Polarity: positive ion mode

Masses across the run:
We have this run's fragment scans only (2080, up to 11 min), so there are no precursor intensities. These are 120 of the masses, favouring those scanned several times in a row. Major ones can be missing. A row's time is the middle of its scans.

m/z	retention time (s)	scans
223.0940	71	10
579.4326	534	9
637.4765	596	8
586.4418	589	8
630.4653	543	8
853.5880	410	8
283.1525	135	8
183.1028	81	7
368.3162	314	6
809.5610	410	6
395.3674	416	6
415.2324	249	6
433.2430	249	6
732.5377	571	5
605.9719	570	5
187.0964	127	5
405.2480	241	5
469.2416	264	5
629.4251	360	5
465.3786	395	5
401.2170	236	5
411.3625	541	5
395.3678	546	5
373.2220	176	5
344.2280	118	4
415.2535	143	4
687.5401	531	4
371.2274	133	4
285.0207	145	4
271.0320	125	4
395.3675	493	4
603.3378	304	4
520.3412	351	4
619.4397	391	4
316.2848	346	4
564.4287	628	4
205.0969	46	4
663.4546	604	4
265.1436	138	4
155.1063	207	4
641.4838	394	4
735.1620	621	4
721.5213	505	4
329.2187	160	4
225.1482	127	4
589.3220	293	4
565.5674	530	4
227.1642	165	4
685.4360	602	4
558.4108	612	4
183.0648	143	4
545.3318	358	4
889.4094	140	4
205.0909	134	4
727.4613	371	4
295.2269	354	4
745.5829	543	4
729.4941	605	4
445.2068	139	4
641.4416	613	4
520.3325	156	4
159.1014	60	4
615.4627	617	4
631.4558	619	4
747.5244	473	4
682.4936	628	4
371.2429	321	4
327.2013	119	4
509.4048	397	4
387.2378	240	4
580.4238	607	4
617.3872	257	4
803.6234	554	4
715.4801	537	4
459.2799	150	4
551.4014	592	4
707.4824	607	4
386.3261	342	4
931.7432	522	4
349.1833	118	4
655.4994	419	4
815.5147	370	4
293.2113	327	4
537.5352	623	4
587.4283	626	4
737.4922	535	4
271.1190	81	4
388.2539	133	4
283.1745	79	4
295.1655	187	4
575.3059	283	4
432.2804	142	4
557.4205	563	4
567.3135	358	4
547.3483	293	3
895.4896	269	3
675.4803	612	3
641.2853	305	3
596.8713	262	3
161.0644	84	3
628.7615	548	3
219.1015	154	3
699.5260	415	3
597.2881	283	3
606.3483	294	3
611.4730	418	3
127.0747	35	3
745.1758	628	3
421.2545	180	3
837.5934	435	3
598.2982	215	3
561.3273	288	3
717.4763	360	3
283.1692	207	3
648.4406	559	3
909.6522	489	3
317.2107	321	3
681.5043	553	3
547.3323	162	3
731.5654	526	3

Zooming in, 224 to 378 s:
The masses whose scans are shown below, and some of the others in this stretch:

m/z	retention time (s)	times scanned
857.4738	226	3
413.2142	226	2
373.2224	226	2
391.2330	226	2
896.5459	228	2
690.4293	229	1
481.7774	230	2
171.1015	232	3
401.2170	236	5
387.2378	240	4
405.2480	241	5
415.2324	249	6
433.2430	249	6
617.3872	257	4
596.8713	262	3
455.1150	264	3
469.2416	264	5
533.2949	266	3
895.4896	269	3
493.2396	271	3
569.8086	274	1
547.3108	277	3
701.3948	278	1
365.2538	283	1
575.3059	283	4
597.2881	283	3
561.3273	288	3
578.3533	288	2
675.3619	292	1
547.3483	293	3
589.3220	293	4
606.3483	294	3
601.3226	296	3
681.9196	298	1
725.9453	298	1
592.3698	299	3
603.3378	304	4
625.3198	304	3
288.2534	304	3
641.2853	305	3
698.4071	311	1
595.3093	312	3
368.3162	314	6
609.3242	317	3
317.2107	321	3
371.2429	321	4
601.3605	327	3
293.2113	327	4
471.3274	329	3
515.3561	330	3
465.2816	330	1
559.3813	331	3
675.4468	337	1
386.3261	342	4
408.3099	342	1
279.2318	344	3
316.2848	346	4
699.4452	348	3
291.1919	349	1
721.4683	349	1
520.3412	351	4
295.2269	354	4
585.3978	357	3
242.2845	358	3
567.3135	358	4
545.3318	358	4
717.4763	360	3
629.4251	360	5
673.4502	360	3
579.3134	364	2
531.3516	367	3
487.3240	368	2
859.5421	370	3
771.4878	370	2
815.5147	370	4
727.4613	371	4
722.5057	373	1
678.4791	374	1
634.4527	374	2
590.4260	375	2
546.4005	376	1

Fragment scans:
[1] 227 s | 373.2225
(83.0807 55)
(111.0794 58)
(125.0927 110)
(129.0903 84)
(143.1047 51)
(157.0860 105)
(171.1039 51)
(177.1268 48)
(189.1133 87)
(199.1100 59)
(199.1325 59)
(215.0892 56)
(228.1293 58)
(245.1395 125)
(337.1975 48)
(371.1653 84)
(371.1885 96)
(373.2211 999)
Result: Tentative composition C19H33O7+. A better scan would help confirm this.

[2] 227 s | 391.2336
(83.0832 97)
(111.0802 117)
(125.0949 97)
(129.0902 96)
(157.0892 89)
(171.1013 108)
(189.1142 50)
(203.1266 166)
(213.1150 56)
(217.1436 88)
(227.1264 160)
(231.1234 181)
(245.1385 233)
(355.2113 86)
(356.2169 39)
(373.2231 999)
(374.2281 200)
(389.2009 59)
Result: The ion is C19H35O8+.

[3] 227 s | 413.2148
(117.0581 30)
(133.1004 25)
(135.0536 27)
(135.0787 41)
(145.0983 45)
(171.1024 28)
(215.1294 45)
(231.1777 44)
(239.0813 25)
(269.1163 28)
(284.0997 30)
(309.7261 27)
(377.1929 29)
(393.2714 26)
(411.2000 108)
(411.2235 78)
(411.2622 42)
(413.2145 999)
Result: Tentative composition C19H34NaO8+. Another ion of the same compound would help confirm this.

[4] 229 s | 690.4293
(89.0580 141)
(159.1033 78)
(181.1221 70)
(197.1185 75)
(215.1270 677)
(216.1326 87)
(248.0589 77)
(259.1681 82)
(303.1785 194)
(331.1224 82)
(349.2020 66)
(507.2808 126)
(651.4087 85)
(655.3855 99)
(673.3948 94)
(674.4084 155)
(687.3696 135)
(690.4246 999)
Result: Likely formula C31H60O15 ([M+NH4]+, ion C31H64NO15+). A better scan would help confirm this.
Peak formulas, by exact mass:
159.1033 = C11H13N+•
181.1221 = C11H17O2+
197.1185 = C14H15N+•
215.1270 = C11H19O4+
259.1681 = C17H23O2+
303.1785 = C15H27O6+
331.1224 = C11H23O11+
655.3855 = C31H59O14+
690.4246 = precursor
Chance of each structure for C31H60O15 [M+NH4]+:
16% O=C(O)CCCCCCCC(=O)OCCOCCOCCOCCOCCOCCOCCOCCOCCOCCOCCO (in silico)
84% not listed

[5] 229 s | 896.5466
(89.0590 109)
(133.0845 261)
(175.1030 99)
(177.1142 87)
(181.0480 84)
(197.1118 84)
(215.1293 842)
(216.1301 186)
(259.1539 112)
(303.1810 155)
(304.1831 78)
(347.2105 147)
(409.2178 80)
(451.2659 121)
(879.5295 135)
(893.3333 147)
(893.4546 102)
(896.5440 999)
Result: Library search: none. No formula scored well. By mass alone: 89.0590 C4H9O2+.

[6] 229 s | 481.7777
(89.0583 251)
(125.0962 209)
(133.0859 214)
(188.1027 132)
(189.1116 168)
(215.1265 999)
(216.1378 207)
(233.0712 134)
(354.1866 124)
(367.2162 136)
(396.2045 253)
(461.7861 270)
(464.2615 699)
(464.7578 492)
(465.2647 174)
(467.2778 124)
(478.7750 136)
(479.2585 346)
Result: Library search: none. No formula scored well. By mass alone: 133.0859 C6H13O3+, 125.0962 C8H13O+. Often a marker: 133.0859 (polyethylene glycol unit); isomers are possible.

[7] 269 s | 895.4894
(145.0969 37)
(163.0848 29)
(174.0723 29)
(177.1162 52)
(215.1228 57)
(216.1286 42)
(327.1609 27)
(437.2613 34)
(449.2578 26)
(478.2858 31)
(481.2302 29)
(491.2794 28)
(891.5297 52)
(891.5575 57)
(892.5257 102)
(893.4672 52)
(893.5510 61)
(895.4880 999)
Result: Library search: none. No formula scored well. By mass alone: 145.0969 C6H13N2O2+.

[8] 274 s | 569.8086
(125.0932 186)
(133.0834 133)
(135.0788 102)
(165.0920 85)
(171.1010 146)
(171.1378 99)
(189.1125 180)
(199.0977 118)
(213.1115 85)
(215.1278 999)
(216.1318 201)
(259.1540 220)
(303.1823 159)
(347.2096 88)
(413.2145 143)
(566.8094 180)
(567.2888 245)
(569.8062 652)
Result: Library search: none. No formula scored well. By mass alone: 171.1378 C10H19O2+, 171.1010 C9H15O3+.

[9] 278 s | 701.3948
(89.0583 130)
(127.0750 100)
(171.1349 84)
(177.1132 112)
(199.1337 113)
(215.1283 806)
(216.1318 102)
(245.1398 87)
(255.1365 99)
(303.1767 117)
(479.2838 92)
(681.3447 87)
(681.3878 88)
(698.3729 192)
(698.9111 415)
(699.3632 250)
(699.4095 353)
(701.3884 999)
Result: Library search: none. No formula scored well. Mass differences fit HF to 681.3878. By mass alone: 127.0750 C7H11O2+.

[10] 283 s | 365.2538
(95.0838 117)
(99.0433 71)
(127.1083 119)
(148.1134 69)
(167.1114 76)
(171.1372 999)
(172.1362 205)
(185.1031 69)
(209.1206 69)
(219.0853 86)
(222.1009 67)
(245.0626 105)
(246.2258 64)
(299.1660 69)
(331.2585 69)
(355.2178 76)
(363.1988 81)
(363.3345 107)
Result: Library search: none. No formula scored well. By mass alone: 171.1372 C10H19O2+, 99.0433 C5H7O2+.

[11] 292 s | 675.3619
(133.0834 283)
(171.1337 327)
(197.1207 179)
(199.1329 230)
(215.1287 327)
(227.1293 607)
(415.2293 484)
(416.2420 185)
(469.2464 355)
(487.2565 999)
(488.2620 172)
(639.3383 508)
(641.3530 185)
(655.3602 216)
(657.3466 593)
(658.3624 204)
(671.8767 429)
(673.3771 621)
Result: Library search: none. No formula scored well. Mass differences fit 2 H2O to 639.3383.

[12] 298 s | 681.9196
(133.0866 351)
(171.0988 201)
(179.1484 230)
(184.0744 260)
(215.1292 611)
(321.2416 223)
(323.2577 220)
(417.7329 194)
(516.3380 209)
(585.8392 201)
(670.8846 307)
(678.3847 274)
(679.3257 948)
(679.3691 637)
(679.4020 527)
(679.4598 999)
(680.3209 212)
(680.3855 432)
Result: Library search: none. No formula scored well.

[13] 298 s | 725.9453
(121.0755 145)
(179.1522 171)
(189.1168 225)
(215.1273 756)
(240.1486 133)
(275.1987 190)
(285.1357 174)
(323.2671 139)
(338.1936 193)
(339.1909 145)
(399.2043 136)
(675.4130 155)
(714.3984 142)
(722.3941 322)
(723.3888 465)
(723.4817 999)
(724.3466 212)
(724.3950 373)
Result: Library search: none. No formula scored well. By mass alone: 121.0755 C7H9N2+.

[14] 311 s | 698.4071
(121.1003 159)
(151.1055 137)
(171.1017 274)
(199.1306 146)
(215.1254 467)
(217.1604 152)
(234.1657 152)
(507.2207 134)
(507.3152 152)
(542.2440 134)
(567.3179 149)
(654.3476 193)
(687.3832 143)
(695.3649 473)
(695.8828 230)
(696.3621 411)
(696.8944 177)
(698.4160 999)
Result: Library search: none. No formula scored well. By mass alone: 121.1003 C9H13+.

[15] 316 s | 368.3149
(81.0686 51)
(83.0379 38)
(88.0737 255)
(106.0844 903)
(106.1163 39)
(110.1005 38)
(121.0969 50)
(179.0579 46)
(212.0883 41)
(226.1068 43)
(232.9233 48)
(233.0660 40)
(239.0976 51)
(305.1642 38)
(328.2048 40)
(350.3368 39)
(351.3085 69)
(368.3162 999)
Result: The ion is C22H42NO3+. A better scan would help confirm this. Much of the strong signal is not assigned to this ion.

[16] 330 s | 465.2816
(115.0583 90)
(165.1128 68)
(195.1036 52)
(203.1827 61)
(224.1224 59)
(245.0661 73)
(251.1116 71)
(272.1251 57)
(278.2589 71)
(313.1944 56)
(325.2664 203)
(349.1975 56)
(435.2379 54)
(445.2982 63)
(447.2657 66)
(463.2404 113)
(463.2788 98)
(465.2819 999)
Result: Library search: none. No formula scored well. By mass alone: 165.1128 C8H13N4+.

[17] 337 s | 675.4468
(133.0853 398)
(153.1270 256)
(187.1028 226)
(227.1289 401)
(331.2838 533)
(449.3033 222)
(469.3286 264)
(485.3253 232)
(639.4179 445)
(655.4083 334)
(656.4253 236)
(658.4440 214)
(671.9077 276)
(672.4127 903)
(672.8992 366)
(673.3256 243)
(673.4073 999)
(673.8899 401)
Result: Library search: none. No formula scored well. By mass alone: 153.1270 C10H17O+, 133.0853 C6H13O3+. Often a marker: 133.0853 (polyethylene glycol unit); isomers are possible.

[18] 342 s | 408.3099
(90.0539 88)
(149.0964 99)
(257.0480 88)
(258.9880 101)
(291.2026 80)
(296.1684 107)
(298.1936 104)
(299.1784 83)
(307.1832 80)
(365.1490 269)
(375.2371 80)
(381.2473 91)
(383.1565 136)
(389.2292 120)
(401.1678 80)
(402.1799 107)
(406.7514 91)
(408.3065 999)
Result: Tentative composition C22H43NNaO4+. Another ion of the same compound would help confirm this.

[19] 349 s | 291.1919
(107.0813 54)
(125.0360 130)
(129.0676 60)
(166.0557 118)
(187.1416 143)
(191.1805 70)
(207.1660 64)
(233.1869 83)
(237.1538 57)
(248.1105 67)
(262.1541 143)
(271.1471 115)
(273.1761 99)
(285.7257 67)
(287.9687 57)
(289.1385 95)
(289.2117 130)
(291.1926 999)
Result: Tentative composition C16H28NaO3+. Another ion of the same compound would help confirm this.

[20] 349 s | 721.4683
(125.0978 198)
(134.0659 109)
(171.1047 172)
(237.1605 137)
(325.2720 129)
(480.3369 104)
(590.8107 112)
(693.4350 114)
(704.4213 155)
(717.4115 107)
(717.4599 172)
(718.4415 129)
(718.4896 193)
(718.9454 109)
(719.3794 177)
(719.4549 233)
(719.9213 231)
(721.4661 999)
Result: Tentative composition C44H65O8+. A better scan would help confirm this.

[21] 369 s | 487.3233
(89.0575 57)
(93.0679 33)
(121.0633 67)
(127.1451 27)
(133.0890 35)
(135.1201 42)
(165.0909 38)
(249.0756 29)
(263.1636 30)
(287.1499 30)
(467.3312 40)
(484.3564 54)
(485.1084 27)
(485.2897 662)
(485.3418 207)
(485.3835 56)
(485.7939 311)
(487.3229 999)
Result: Tentative composition C24H48NaO8+. Another ion of the same compound would help confirm this. Much of the strong signal is not assigned to this ion.

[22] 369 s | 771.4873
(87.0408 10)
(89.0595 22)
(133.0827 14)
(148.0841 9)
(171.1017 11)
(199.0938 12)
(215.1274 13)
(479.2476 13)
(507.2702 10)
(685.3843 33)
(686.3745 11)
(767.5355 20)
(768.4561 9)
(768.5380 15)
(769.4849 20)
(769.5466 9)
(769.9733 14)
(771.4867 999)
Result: Tentative composition C41H71O13+. A better scan would help confirm this.

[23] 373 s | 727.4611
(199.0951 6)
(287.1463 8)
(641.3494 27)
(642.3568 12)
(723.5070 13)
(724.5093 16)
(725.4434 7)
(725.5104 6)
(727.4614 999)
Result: Tentative composition C39H67O12+. A better scan would help confirm this.

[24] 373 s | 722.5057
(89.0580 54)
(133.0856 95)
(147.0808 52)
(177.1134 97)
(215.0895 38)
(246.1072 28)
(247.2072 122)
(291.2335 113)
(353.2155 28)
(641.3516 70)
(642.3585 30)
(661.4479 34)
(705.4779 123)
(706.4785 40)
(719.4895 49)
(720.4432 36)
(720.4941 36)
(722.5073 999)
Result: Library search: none. No formula scored well. Mass differences fit NH3 to 705.4779. By mass alone: 133.0856 C6H13O3+. Often a marker: 133.0856 (polyethylene glycol unit); isomers are possible.

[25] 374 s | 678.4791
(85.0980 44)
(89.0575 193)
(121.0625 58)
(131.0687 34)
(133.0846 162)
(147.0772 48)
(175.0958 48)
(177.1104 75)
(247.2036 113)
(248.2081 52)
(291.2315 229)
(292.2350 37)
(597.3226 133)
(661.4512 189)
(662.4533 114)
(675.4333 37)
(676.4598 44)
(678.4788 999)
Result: Tentative composition C35H68NO11+. A better scan would help confirm this.

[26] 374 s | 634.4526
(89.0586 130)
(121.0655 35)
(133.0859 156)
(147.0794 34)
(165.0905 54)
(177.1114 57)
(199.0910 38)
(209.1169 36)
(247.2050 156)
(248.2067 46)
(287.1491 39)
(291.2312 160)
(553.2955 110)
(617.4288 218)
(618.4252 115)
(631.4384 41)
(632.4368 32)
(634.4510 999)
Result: Tentatively Nonoxynol-9, CCCCCCCCCc1ccc(OCCOCCOCCOCCOCCOCCOCCOCCOCCO)cc1 (C33H60O10, [M+NH4]+).

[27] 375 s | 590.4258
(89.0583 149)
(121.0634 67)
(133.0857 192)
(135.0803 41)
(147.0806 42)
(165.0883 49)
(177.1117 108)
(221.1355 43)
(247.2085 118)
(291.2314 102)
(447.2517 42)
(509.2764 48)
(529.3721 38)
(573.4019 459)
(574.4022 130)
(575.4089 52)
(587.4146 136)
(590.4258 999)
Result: Tentative composition C31H60NO9+. A better scan would help confirm this.

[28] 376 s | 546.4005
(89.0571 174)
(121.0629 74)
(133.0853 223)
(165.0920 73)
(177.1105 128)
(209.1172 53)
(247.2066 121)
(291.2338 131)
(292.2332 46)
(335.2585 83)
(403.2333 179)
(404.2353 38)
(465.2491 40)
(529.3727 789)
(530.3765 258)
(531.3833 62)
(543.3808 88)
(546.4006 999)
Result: The ion is C29H56NO8+. A better scan would help confirm this.

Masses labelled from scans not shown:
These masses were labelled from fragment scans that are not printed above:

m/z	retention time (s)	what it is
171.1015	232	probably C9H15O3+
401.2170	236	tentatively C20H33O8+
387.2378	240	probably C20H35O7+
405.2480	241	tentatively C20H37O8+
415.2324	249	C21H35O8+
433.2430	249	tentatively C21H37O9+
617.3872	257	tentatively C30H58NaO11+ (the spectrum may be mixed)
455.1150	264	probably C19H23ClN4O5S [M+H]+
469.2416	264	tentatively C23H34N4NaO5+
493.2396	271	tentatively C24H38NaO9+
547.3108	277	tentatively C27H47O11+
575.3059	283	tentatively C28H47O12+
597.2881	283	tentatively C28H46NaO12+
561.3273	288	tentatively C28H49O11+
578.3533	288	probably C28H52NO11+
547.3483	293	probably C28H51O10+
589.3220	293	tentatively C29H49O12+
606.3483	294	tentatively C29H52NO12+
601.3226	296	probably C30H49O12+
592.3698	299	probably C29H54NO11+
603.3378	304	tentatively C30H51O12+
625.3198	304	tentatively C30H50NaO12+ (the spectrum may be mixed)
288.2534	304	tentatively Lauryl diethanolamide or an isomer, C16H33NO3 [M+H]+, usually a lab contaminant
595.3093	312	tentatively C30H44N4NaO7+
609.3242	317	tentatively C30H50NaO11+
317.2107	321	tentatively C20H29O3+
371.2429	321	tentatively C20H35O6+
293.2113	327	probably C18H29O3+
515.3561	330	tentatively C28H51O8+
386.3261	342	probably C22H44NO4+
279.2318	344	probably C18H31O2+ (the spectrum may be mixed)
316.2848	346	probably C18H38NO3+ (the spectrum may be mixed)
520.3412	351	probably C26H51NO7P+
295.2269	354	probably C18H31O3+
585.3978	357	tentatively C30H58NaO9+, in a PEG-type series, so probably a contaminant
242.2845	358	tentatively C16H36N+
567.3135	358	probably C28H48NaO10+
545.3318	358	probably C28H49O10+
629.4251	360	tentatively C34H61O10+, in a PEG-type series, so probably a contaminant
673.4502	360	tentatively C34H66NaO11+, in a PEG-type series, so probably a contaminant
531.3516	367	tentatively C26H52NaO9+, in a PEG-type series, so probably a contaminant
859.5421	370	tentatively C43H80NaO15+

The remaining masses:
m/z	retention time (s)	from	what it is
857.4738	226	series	probably a PEG-type polymer or detergent, one of a series 44.026 Da apart in neutral mass
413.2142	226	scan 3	tentatively C19H34NaO8+
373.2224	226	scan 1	tentatively C19H33O7+
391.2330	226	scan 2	probably C19H35O8+
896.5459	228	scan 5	unassigned
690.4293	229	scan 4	probably C31H60O15 [M+NH4]+
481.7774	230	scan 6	unassigned
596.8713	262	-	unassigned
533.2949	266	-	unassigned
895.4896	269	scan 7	unassigned
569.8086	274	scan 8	unassigned
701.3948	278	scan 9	unassigned
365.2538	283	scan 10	unassigned
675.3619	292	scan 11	unassigned
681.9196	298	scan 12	unassigned
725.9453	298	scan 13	unassigned
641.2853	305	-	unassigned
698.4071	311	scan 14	unassigned
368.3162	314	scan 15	probably C22H42NO3+ (the spectrum may be mixed)
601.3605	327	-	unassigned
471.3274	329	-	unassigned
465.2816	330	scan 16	unassigned
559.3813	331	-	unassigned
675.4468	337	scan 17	unassigned
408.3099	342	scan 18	tentatively C22H43NNaO4+
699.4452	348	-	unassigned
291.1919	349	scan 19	tentatively C16H28NaO3+
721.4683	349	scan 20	tentatively C44H65O8+
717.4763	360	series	probably a PEG-type polymer or detergent, one of a series 44.026 Da apart in neutral mass
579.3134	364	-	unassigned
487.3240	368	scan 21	tentatively C24H48NaO8+ (the spectrum may be mixed), in a PEG-type series, so probably a contaminant
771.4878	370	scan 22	tentatively C41H71O13+
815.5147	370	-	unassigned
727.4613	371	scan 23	tentatively C39H67O12+
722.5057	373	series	probably a PEG-type polymer or detergent, one of a series 44.026 Da apart in neutral mass
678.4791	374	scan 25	tentatively C35H68NO11+, in a PEG-type series, so probably a contaminant
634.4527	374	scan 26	tentatively Nonoxynol-9, C33H60O10 [M+NH4]+, usually a lab contaminant
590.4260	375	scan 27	tentatively C31H60NO9+, in a PEG-type series, so probably a contaminant
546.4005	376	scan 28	probably C29H56NO8+, in a PEG-type series, so probably a contaminant